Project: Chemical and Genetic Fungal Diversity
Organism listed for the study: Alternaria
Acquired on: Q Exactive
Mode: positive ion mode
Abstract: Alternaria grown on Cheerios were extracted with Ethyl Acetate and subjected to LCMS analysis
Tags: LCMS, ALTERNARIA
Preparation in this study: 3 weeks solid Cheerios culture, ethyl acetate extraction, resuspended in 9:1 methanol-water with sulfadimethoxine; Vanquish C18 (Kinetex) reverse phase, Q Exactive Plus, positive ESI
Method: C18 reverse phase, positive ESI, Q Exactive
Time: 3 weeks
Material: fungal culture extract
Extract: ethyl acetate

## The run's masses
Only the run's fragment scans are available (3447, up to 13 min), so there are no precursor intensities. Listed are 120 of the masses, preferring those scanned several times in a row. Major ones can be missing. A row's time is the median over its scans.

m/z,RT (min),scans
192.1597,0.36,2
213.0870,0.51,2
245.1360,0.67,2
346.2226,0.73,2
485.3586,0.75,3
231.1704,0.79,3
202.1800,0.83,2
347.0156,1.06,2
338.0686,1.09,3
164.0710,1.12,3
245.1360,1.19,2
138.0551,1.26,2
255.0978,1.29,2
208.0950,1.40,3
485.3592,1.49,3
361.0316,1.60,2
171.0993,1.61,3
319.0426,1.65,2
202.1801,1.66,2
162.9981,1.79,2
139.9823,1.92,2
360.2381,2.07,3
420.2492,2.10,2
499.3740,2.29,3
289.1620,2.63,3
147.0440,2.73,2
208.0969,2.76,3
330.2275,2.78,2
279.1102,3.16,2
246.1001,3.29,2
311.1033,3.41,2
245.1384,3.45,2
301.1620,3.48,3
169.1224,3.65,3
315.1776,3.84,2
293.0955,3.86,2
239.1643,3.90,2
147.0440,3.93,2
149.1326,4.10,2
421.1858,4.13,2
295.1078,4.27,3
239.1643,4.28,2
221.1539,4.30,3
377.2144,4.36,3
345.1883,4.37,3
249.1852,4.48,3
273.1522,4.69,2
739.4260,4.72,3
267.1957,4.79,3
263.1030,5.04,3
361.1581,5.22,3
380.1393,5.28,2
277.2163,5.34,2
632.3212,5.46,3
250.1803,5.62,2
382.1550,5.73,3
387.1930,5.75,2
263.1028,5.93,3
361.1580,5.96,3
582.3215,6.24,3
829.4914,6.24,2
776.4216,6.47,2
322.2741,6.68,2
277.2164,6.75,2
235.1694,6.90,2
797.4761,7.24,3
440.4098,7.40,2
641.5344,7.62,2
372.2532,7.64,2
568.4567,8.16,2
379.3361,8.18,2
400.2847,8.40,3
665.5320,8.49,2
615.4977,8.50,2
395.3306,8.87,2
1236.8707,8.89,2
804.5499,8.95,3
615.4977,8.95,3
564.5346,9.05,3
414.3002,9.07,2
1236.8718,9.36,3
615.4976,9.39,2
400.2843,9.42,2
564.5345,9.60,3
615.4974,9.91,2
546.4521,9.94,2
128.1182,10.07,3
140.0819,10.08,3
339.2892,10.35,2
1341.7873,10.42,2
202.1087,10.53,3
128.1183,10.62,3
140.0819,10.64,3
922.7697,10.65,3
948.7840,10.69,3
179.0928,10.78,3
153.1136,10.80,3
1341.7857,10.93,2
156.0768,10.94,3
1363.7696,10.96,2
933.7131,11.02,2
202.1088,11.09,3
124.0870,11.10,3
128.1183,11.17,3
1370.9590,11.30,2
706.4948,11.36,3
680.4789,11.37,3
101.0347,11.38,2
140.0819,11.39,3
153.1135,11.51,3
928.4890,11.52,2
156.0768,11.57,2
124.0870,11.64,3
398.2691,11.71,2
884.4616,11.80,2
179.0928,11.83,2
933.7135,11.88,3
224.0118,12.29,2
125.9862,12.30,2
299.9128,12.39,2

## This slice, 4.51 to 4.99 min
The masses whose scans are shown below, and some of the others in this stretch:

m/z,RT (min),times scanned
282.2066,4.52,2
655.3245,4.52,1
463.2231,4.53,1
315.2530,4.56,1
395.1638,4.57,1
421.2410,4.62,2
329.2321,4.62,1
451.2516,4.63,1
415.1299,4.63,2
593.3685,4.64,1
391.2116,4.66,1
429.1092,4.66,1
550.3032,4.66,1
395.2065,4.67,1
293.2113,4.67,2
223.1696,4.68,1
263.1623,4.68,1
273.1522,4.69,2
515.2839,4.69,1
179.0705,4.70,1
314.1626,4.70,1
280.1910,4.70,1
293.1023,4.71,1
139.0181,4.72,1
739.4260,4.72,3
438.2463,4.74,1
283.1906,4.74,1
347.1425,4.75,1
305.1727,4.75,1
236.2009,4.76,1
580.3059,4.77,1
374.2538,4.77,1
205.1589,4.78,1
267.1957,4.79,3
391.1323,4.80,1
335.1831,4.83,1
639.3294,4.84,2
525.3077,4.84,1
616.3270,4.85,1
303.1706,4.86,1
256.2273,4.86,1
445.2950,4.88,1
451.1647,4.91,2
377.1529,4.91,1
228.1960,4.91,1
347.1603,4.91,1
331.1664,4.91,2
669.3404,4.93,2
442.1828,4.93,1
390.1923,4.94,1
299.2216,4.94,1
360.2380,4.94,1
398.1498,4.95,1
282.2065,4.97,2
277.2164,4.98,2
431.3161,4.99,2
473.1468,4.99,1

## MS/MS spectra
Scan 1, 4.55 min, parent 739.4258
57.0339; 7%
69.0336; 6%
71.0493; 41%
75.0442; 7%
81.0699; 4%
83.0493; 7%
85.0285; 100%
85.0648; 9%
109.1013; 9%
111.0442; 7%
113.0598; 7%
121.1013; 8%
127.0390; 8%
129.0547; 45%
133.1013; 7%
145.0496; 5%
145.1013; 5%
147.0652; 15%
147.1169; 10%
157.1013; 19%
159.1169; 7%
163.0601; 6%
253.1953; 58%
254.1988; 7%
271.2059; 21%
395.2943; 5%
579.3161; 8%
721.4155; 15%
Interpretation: Tentatively CC1OC(OC2C(OC3CCC4(C)C(=CCC5C4CCC4(C)C5CC5OC6(CCC(CO)CO6)C(C)C54)C3)OC(CO)C(O)C2O)C(O)C(O)C1O or a related isomer (C39H62O13, [M+H]+). Likely class: Steroids and steroid derivatives.
Annotated peaks:
  721.4155 C39H61O12+ (H2O lost)
  579.3161 C31H47O10+
  395.2943 C27H39O2+
  271.2059 C19H27O+
  253.1953 C19H25+
  163.0601 C6H11O5+
  159.1169 C12H15+
  157.1013 C12H13+
  147.1169 C11H15+
  147.0652 C6H11O4+
  145.1013 C11H13+
  145.0496 C6H9O4+
  133.1013 C10H13+
  129.0547 C6H9O3+
  127.0390 C6H7O3+
  121.1013 C9H13+
  113.0598 C6H9O2+
  111.0442 C6H7O2+
  109.1013 C8H13+
  85.0648 C5H9O+
  85.0285 C4H5O2+
  83.0493 C5H7O+
  81.0699 C6H9+
  75.0442 C3H7O2+
  71.0493 C4H7O+
  69.0336 C4H5O+
  57.0339 C3H5O+

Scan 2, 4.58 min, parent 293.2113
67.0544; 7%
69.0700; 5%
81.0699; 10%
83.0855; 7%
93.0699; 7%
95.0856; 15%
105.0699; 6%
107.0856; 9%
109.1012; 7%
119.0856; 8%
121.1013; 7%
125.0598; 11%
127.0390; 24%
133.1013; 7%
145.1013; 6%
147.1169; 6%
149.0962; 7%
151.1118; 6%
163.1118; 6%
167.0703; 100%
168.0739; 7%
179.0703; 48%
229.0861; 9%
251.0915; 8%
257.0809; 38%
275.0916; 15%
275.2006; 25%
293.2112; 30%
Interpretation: Composition C18H29O3+; not identified further. This scan alone may not settle the call.
Annotated peaks:
  293.2112 C18H29O3+ (precursor)
  275.2006 C18H27O2+ (H2O lost)
  179.0703 C10H11O3+
  167.0703 C9H11O3+
  163.1118 C11H15O+
  151.1118 C10H15O+
  149.0962 C10H13O+
  147.1169 C11H15+
  145.1013 C11H13+
  133.1013 C10H13+
  127.0390 C6H7O3+
  125.0598 C7H9O2+
  121.1013 C9H13+
  119.0856 C9H11+
  109.1012 C8H13+
  107.0856 C8H11+
  105.0699 C8H9+
  95.0856 C7H11+
  93.0699 C7H9+
  83.0855 C6H11+
  81.0699 C6H9+
  69.0700 C5H9+
  67.0544 C5H7+

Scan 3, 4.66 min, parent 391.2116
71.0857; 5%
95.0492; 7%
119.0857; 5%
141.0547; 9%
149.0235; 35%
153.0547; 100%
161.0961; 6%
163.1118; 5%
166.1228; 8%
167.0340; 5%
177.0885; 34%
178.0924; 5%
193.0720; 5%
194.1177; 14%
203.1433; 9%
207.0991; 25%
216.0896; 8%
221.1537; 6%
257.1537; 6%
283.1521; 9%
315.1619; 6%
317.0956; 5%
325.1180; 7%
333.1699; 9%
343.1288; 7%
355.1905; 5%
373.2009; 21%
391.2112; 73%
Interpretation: Likely formula C22H30O6 ([M+H]+, ion C22H31O6+).
Annotated peaks:
  391.2112 C22H31O6+ (precursor)
  373.2009 C22H29O5+ (H2O lost)
  355.1905 C22H27O4+ (2 H2O lost)
  333.1699 C19H25O5+ (C3H6O lost)
  257.1537 C17H21O2+
  221.1537 C14H21O2+
  203.1433 C14H19O+
  167.0340 C8H7O4+
  163.1118 C11H15O+
  161.0961 C11H13O+
  153.0547 C8H9O3+
  149.0235 C8H5O3+
  141.0547 C7H9O3+
  119.0857 C9H11+
  95.0492 C6H7O+
  71.0857 C5H11+

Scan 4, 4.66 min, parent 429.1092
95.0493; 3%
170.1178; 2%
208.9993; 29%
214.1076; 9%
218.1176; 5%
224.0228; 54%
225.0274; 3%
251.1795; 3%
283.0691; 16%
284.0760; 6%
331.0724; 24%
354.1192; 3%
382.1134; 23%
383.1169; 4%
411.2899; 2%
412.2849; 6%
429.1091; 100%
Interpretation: By mass alone: 95.0493 C6H7O+. Candidate ion formulas, none certain: C19H22N2NaO6S+, score 0.23. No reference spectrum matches.

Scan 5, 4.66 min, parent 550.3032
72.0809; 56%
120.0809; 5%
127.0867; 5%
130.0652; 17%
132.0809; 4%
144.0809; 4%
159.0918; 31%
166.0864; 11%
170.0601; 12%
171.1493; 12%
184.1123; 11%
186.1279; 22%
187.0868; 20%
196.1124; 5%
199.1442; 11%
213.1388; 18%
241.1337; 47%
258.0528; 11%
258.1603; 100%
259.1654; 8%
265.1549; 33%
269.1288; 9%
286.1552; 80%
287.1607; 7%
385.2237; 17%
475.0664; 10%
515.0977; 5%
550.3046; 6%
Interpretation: Tentatively Psegynamide A, CC(C)C(NC(=O)C(N)Cc1c[nH]c2ccccc12)C(=O)NC(C(=O)NC(Cc1ccccc1)C(=O)O)C(C)C or a related isomer (C30H39N5O5, [M+H]+). Likely class: Polypeptides.
Annotated peaks:
  550.3046 C30H40N5O5+ (precursor)
  385.2237 C21H29N4O3+
  286.1552 C16H20N3O2+
  269.1288 C16H17N2O2+
  265.1549 C14H21N2O3+
  258.1603 C15H20N3O+
  241.1337 C15H17N2O+
  213.1388 C14H17N2+
  199.1442 C10H19N2O2+
  196.1124 C14H14N+
  187.0868 C11H11N2O+
  186.1279 C13H16N+
  184.1123 C13H14N+
  171.1493 C9H19N2O+
  170.0601 C11H8NO+
  166.0864 C9H12NO2+
  159.0918 C10H11N2+
  144.0809 C10H10N+
  132.0809 C9H10N+
  130.0652 C9H8N+
  127.0867 C6H11N2O+
  120.0809 C8H10N+
  72.0809 C4H10N+

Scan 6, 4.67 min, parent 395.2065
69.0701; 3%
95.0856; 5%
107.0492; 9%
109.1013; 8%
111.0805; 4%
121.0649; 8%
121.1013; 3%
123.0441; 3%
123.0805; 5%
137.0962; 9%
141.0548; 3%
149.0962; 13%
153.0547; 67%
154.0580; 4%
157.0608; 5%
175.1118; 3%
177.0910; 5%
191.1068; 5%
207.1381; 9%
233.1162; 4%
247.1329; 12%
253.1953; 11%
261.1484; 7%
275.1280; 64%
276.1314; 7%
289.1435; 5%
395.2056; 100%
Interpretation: Likely formula C21H30O7 ([M+H]+, ion C21H31O7+).
Annotated peaks:
  395.2056 C21H31O7+ (precursor)
  289.1435 C17H21O4+
  275.1280 C16H19O4+
  261.1484 C16H21O3+
  253.1953 C19H25+
  247.1329 C15H19O3+
  207.1381 C13H19O2+
  191.1068 C12H15O2+
  177.0910 C11H13O2+
  175.1118 C12H15O+
  153.0547 C8H9O3+
  149.0962 C10H13O+
  141.0548 C7H9O3+
  137.0962 C9H13O+
  123.0805 C8H11O+
  123.0441 C7H7O2+
  121.1013 C9H13+
  121.0649 C8H9O+
  111.0805 C7H11O+
  109.1013 C8H13+
  107.0492 C7H7O+
  95.0856 C7H11+
  69.0701 C5H9+
Structure candidates for C21H30O7 [M+H]+, most likely first:
  Emerone C, Cc1oc(=O)c2c(c1C)OC1(C)C(C2)C(C)C(C)(O)OC1C(O)C(=O)C(C)C 0.38
  something else 0.62

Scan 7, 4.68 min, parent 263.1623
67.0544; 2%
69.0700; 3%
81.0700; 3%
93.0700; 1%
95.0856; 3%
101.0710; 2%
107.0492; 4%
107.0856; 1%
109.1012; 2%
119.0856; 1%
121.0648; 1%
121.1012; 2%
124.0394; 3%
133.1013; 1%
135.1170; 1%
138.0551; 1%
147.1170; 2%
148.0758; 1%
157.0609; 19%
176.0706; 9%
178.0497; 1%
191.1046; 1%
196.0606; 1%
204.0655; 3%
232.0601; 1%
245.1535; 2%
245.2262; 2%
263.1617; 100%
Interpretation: By mass alone: 135.1170 C10H15+, 133.1013 C10H13+, 121.1012 C9H13+, 121.0648 C8H9O+, 119.0856 C9H11+, 109.1012 C8H13+, 107.0856 C8H11+, 107.0492 C7H7O+, 101.0710 C4H9N2O+, 95.0856 C7H11+, 93.0700 C7H9+, 81.0700 C6H9+, 69.0700 C5H9+, 67.0544 C5H7+. Formula: undetermined. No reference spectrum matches.

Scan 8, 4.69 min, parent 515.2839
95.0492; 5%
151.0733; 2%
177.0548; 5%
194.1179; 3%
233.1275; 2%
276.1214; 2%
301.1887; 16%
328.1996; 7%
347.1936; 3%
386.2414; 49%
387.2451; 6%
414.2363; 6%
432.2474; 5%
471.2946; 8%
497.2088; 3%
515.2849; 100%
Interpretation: Neutral losses: CO2 to 471.2946, C5H7NO3 to 386.2414. By mass alone: 95.0492 C6H7O+. Formula: undetermined. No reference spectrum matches.

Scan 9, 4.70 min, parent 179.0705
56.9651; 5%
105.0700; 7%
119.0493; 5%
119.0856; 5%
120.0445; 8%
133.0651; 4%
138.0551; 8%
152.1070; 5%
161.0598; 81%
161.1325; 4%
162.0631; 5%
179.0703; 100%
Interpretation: Likely formula C10H10O3 ([M+H]+, ion C10H11O3+).
Annotated peaks:
  179.0703 C10H11O3+ (precursor)
  161.0598 C10H9O2+ (H2O lost)
  133.0651 C9H9O+ (CH2O2 lost)
  119.0493 C8H7O+ (C2H4O2 lost)
  105.0700 C8H9+ (C2H2O3 lost)

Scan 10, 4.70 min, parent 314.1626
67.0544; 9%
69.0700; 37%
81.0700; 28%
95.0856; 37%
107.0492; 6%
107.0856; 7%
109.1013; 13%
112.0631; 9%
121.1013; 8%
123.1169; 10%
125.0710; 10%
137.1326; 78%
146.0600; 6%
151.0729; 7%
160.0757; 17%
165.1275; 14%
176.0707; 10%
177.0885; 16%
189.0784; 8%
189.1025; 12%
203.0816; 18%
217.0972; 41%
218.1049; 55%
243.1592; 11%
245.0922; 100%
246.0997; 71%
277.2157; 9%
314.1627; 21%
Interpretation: Neutral losses: C5H8 to 246.0997. By mass alone: 165.1275 C11H17O+, 137.1326 C10H17+, 125.0710 C6H9N2O+, 123.1169 C9H15+, 121.1013 C9H13+, 109.1013 C8H13+, 107.0856 C8H11+, 107.0492 C7H7O+, 95.0856 C7H11+, 81.0700 C6H9+, 69.0700 C5H9+, 67.0544 C5H7+. Formula: undetermined. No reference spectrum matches.

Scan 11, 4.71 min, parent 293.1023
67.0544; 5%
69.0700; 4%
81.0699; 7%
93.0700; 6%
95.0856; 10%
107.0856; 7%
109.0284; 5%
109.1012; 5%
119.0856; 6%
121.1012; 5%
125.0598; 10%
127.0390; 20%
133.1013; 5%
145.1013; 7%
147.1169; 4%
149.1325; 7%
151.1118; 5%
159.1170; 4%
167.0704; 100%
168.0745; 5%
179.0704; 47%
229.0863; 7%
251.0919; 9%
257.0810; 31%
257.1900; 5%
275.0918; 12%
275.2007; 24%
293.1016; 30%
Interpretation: Likely CC(=O)c1cc(C)c(O)c(CC2=C(O)C(C)OC2=O)c1O or a close isomer (C15H16O6, [M+H]+). Likely class: Organooxygen compounds.
Annotated peaks:
  293.1016 C15H17O6+ (precursor)
  275.0918 C15H15O5+ (H2O lost)
  257.0810 C15H13O4+ (2 H2O lost)
  251.0919 C13H15O5+ (C2H2O lost)
  229.0863 C14H13O3+ (CH2O2 + H2O lost)
  179.0704 C10H11O3+
  167.0704 C9H11O3+
  159.1170 C12H15+
  147.1169 C11H15+
  145.1013 C11H13+
  133.1013 C10H13+
  127.0390 C6H7O3+
  125.0598 C7H9O2+
  121.1012 C9H13+
  119.0856 C9H11+
  109.1012 C8H13+
  109.0284 C6H5O2+
  107.0856 C8H11+
  95.0856 C7H11+
  93.0700 C7H9+
  81.0699 C6H9+
  69.0700 C5H9+
  67.0544 C5H7+
Structure candidates for C15H16O6 [M+H]+, most likely first:
  CC(=O)c1cc(C)c(O)c(CC2=C(O)C(C)OC2=O)c1O 0.35
  CC(=O)c1cc(C)c2c(c1O)CC(=C(O)C(C)O)C(=O)O2 0.04
  something else 0.61

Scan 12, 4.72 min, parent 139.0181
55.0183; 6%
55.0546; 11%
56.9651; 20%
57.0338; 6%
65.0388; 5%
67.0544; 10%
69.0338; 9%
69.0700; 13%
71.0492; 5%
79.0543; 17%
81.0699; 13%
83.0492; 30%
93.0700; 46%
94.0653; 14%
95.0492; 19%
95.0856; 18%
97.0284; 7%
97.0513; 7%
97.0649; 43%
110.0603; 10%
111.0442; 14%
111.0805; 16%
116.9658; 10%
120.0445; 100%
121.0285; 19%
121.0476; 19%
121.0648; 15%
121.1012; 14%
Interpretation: Reads as calcium adduct ion (CaC4H7N2O+). This scan alone may not settle the call.

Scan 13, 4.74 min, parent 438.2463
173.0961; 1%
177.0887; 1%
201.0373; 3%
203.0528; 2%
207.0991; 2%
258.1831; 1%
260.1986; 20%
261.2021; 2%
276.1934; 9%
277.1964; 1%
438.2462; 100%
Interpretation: Tentative composition C21H37NNaO7+.
Annotated peaks:
  438.2462 C21H37NNaO7+ (precursor)
  276.1934 C15H27NNaO2+
  260.1986 C15H27NNaO+
  258.1831 C15H25NNaO+
  207.0991 C10H16NaO3+
  203.0528 C6H12NaO6+
  201.0373 C6H10NaO6+
  177.0887 C9H14NaO2+
  173.0961 C12H13O+

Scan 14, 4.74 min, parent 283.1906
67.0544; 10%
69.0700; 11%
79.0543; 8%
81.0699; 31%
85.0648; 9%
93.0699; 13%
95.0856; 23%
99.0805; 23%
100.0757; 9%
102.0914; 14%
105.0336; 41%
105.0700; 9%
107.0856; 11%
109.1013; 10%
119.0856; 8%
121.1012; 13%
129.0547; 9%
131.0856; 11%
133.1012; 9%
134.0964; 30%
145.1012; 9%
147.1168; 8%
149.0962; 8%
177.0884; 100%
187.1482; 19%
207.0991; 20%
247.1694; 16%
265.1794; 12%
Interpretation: Likely formula C16H26O4 ([M+H]+, ion C16H27O4+).
Annotated peaks:
  265.1794 C16H25O3+ (H2O lost)
  247.1694 C16H23O2+ (2 H2O lost)
  187.1482 C14H19+
  149.0962 C10H13O+
  147.1168 C11H15+
  145.1012 C11H13+
  133.1012 C10H13+
  131.0856 C10H11+
  129.0547 C6H9O3+
  121.1012 C9H13+
  119.0856 C9H11+
  109.1013 C8H13+
  107.0856 C8H11+
  105.0700 C8H9+
  105.0336 C7H5O+
  99.0805 C6H11O+
  95.0856 C7H11+
  93.0699 C7H9+
  85.0648 C5H9O+
  81.0699 C6H9+
  79.0543 C6H7+
  69.0700 C5H9+
  67.0544 C5H7+

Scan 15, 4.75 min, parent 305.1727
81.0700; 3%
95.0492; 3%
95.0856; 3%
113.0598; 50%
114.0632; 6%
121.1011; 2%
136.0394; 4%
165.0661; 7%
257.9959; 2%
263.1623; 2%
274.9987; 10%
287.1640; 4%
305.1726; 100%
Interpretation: Appears at about the same time as scan 14, and together they fit one molecule, C16H26O4, as [M+H]+ there and [M+Na]+ here. The ion is then C16H26NaO4+.
Annotated peaks:
  305.1726 C16H26NaO4+ (precursor)
  263.1623 C14H24NaO3+ (C2H2O lost)
  121.1011 C9H13+
  113.0598 C6H9O2+
  95.0856 C7H11+
  95.0492 C6H7O+
  81.0700 C6H9+

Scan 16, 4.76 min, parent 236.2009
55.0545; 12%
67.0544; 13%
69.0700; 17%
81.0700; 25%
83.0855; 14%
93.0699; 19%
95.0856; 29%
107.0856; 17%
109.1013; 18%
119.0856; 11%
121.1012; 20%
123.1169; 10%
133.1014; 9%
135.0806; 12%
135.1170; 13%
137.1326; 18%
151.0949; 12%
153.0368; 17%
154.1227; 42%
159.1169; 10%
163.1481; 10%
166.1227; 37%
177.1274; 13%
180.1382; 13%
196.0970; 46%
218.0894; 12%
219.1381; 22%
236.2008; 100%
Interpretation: Tentative composition C15H26NO+.
Annotated peaks:
  236.2008 C15H26NO+ (precursor)
  180.1382 C11H18NO+ (C4H8 lost)
  177.1274 C12H17O+ (C3H9N lost)
  166.1227 C10H16NO+ (C5H10 lost)
  163.1481 C12H19+ (C3H7NO lost)
  159.1169 C12H15+
  154.1227 C9H16NO+ (C6H10 lost)
  137.1326 C10H17+ (C5H9NO lost)
  135.1170 C10H15+
  135.0806 C9H11O+
  133.1014 C10H13+
  123.1169 C9H15+
  121.1012 C9H13+
  119.0856 C9H11+
  109.1013 C8H13+
  107.0856 C8H11+
  95.0856 C7H11+
  93.0699 C7H9+
  83.0855 C6H11+
  81.0700 C6H9+
  69.0700 C5H9+
  67.0544 C5H7+
  55.0545 C4H7+

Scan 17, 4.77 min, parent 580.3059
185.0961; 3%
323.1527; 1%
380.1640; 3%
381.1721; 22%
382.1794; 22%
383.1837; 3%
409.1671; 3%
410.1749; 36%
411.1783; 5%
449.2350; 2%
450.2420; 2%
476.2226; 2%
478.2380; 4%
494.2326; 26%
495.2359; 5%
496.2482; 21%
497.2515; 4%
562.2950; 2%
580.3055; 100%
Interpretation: Candidate ion formulas, none certain: C37H42NO5+, score 0.83. Under C37H42NO5+: assigned product ions: 562.2950 C37H40NO4+, 496.2482 C32H34NO4+, 494.2326 C32H32NO4+, 478.2380 C32H32NO3+, 476.2226 C32H30NO3+, 450.2420 C31H32NO2+, 410.1749 C27H24NO3+, 382.1794 C26H24NO2+, 380.1640 C26H22NO2+, 185.0961 C13H13O+. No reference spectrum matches.

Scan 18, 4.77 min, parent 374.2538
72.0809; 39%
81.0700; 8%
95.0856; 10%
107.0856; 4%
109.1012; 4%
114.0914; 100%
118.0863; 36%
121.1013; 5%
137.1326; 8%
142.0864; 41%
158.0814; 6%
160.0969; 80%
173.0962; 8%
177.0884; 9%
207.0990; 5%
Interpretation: Likely formula C19H35NO6 ([M+H]+, ion C19H36NO6+). This scan alone may not settle the call.
Annotated peaks:
  173.0962 C12H13O+
  160.0969 C7H14NO3+
  158.0814 C7H12NO3+
  142.0864 C7H12NO2+
  137.1326 C10H17+
  121.1013 C9H13+
  118.0863 C5H12NO2+
  114.0914 C6H12NO+
  109.1012 C8H13+
  107.0856 C8H11+
  95.0856 C7H11+
  81.0700 C6H9+
  72.0809 C4H10N+

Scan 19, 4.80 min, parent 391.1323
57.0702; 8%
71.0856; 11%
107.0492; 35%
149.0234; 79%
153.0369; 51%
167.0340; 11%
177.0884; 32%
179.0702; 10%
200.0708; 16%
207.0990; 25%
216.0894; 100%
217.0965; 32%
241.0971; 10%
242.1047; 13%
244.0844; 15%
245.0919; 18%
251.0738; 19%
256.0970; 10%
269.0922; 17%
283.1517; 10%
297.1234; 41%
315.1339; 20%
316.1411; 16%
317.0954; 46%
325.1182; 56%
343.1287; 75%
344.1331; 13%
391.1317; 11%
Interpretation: Reads as metal adduct ion.

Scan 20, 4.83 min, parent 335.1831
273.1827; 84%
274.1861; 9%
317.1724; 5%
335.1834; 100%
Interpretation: Tentative composition C17H28NaO5+.
Annotated peaks:
  335.1834 C17H28NaO5+ (precursor)
  317.1724 C17H26NaO4+ (H2O lost)
  273.1827 C16H26NaO2+ (CH2O3 lost)

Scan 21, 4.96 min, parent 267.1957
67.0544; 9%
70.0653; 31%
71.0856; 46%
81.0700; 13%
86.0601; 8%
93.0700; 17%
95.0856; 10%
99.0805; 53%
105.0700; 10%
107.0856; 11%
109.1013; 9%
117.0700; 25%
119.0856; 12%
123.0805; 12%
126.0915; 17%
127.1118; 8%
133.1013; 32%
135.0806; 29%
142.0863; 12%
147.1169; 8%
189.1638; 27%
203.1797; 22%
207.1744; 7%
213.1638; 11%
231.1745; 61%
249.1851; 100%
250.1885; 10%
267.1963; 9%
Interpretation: Neutral losses: H2O to 249.1851, 2 H2O to 231.1745, 3 H2O to 213.1638, CH2O2 + H2O to 203.1797. By mass alone: 147.1169 C11H15+, 135.0806 C9H11O+, 133.1013 C10H13+, 127.1118 C8H15O+, 123.0805 C8H11O+, 119.0856 C9H11+, 109.1013 C8H13+, 107.0856 C8H11+, 105.0700 C8H9+, 99.0805 C6H11O+, 95.0856 C7H11+, 93.0700 C7H9+, 81.0700 C6H9+, 71.0856 C5H11+, 67.0544 C5H7+. Formula: undetermined. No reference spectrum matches.

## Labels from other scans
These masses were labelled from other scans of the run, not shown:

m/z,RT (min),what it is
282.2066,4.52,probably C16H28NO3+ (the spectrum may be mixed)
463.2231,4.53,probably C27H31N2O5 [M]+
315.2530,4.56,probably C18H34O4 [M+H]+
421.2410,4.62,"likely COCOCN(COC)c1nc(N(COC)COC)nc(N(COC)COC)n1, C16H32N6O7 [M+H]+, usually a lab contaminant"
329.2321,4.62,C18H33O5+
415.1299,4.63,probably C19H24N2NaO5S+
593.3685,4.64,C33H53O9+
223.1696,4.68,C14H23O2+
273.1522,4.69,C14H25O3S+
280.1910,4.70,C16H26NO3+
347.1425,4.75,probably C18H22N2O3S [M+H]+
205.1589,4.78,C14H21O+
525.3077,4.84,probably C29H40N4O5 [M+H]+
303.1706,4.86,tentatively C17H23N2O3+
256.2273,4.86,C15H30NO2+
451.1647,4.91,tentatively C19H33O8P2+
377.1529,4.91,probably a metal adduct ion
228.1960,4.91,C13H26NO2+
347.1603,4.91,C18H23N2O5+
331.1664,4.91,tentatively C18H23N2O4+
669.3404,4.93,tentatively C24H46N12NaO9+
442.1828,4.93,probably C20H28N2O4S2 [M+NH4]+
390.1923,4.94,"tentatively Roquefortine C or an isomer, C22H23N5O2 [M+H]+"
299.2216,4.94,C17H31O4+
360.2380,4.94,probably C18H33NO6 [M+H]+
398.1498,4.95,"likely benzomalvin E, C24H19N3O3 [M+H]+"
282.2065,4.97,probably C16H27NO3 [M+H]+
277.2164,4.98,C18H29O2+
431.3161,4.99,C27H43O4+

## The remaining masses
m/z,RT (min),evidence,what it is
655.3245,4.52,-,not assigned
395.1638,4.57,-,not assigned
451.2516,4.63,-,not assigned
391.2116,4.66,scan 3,probably C22H30O6 [M+H]+
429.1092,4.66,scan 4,not assigned
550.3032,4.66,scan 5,"tentatively Psegynamide A or an isomer, C30H39N5O5 [M+H]+"
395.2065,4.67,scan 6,probably C21H30O7 [M+H]+
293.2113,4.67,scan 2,probably C18H29O3+
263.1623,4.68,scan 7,not assigned
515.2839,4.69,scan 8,not assigned
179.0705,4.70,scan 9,probably C10H10O3 [M+H]+
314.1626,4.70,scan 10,not assigned
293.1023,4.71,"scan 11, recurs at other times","likely CC(=O)c1cc(C)c(O)c(CC2=C(O)C(C)OC2=O)c1O or an isomer, C15H16O6 [M+H]+ (perhaps background, or a peak's tail)"
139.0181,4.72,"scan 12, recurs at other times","probably a calcium adduct ion (perhaps background, or a peak's tail)"
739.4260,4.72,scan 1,"tentatively CC1OC(OC2C(OC3CCC4(C)C(=CCC5C4CCC4(C)C5CC5OC6(CCC(CO)CO6)C(C)C54)C3)OC(CO)C(O)C2O)C(O)C(O)C1O or an isomer, C39H62O13 [M+H]+"
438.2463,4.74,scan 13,tentatively C21H37NNaO7+
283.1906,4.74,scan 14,probably C16H26O4 [M+H]+
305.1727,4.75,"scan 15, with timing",probably [M+Na]+ of the molecule that gives 283.1906 (C16H26O4)
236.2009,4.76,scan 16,tentatively C15H26NO+
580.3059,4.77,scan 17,not assigned
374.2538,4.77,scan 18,probably C19H35NO6 [M+H]+
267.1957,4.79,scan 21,not assigned
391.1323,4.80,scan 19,probably a metal adduct ion
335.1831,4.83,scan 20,tentatively C17H28NaO5+
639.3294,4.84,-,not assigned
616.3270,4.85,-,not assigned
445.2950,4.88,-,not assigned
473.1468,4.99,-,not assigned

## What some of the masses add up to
- At 4.74 min, 2 masses probably come from one molecule, C16H26O4: 283.1906 [M+H]+ and 305.1727 [M+Na]+.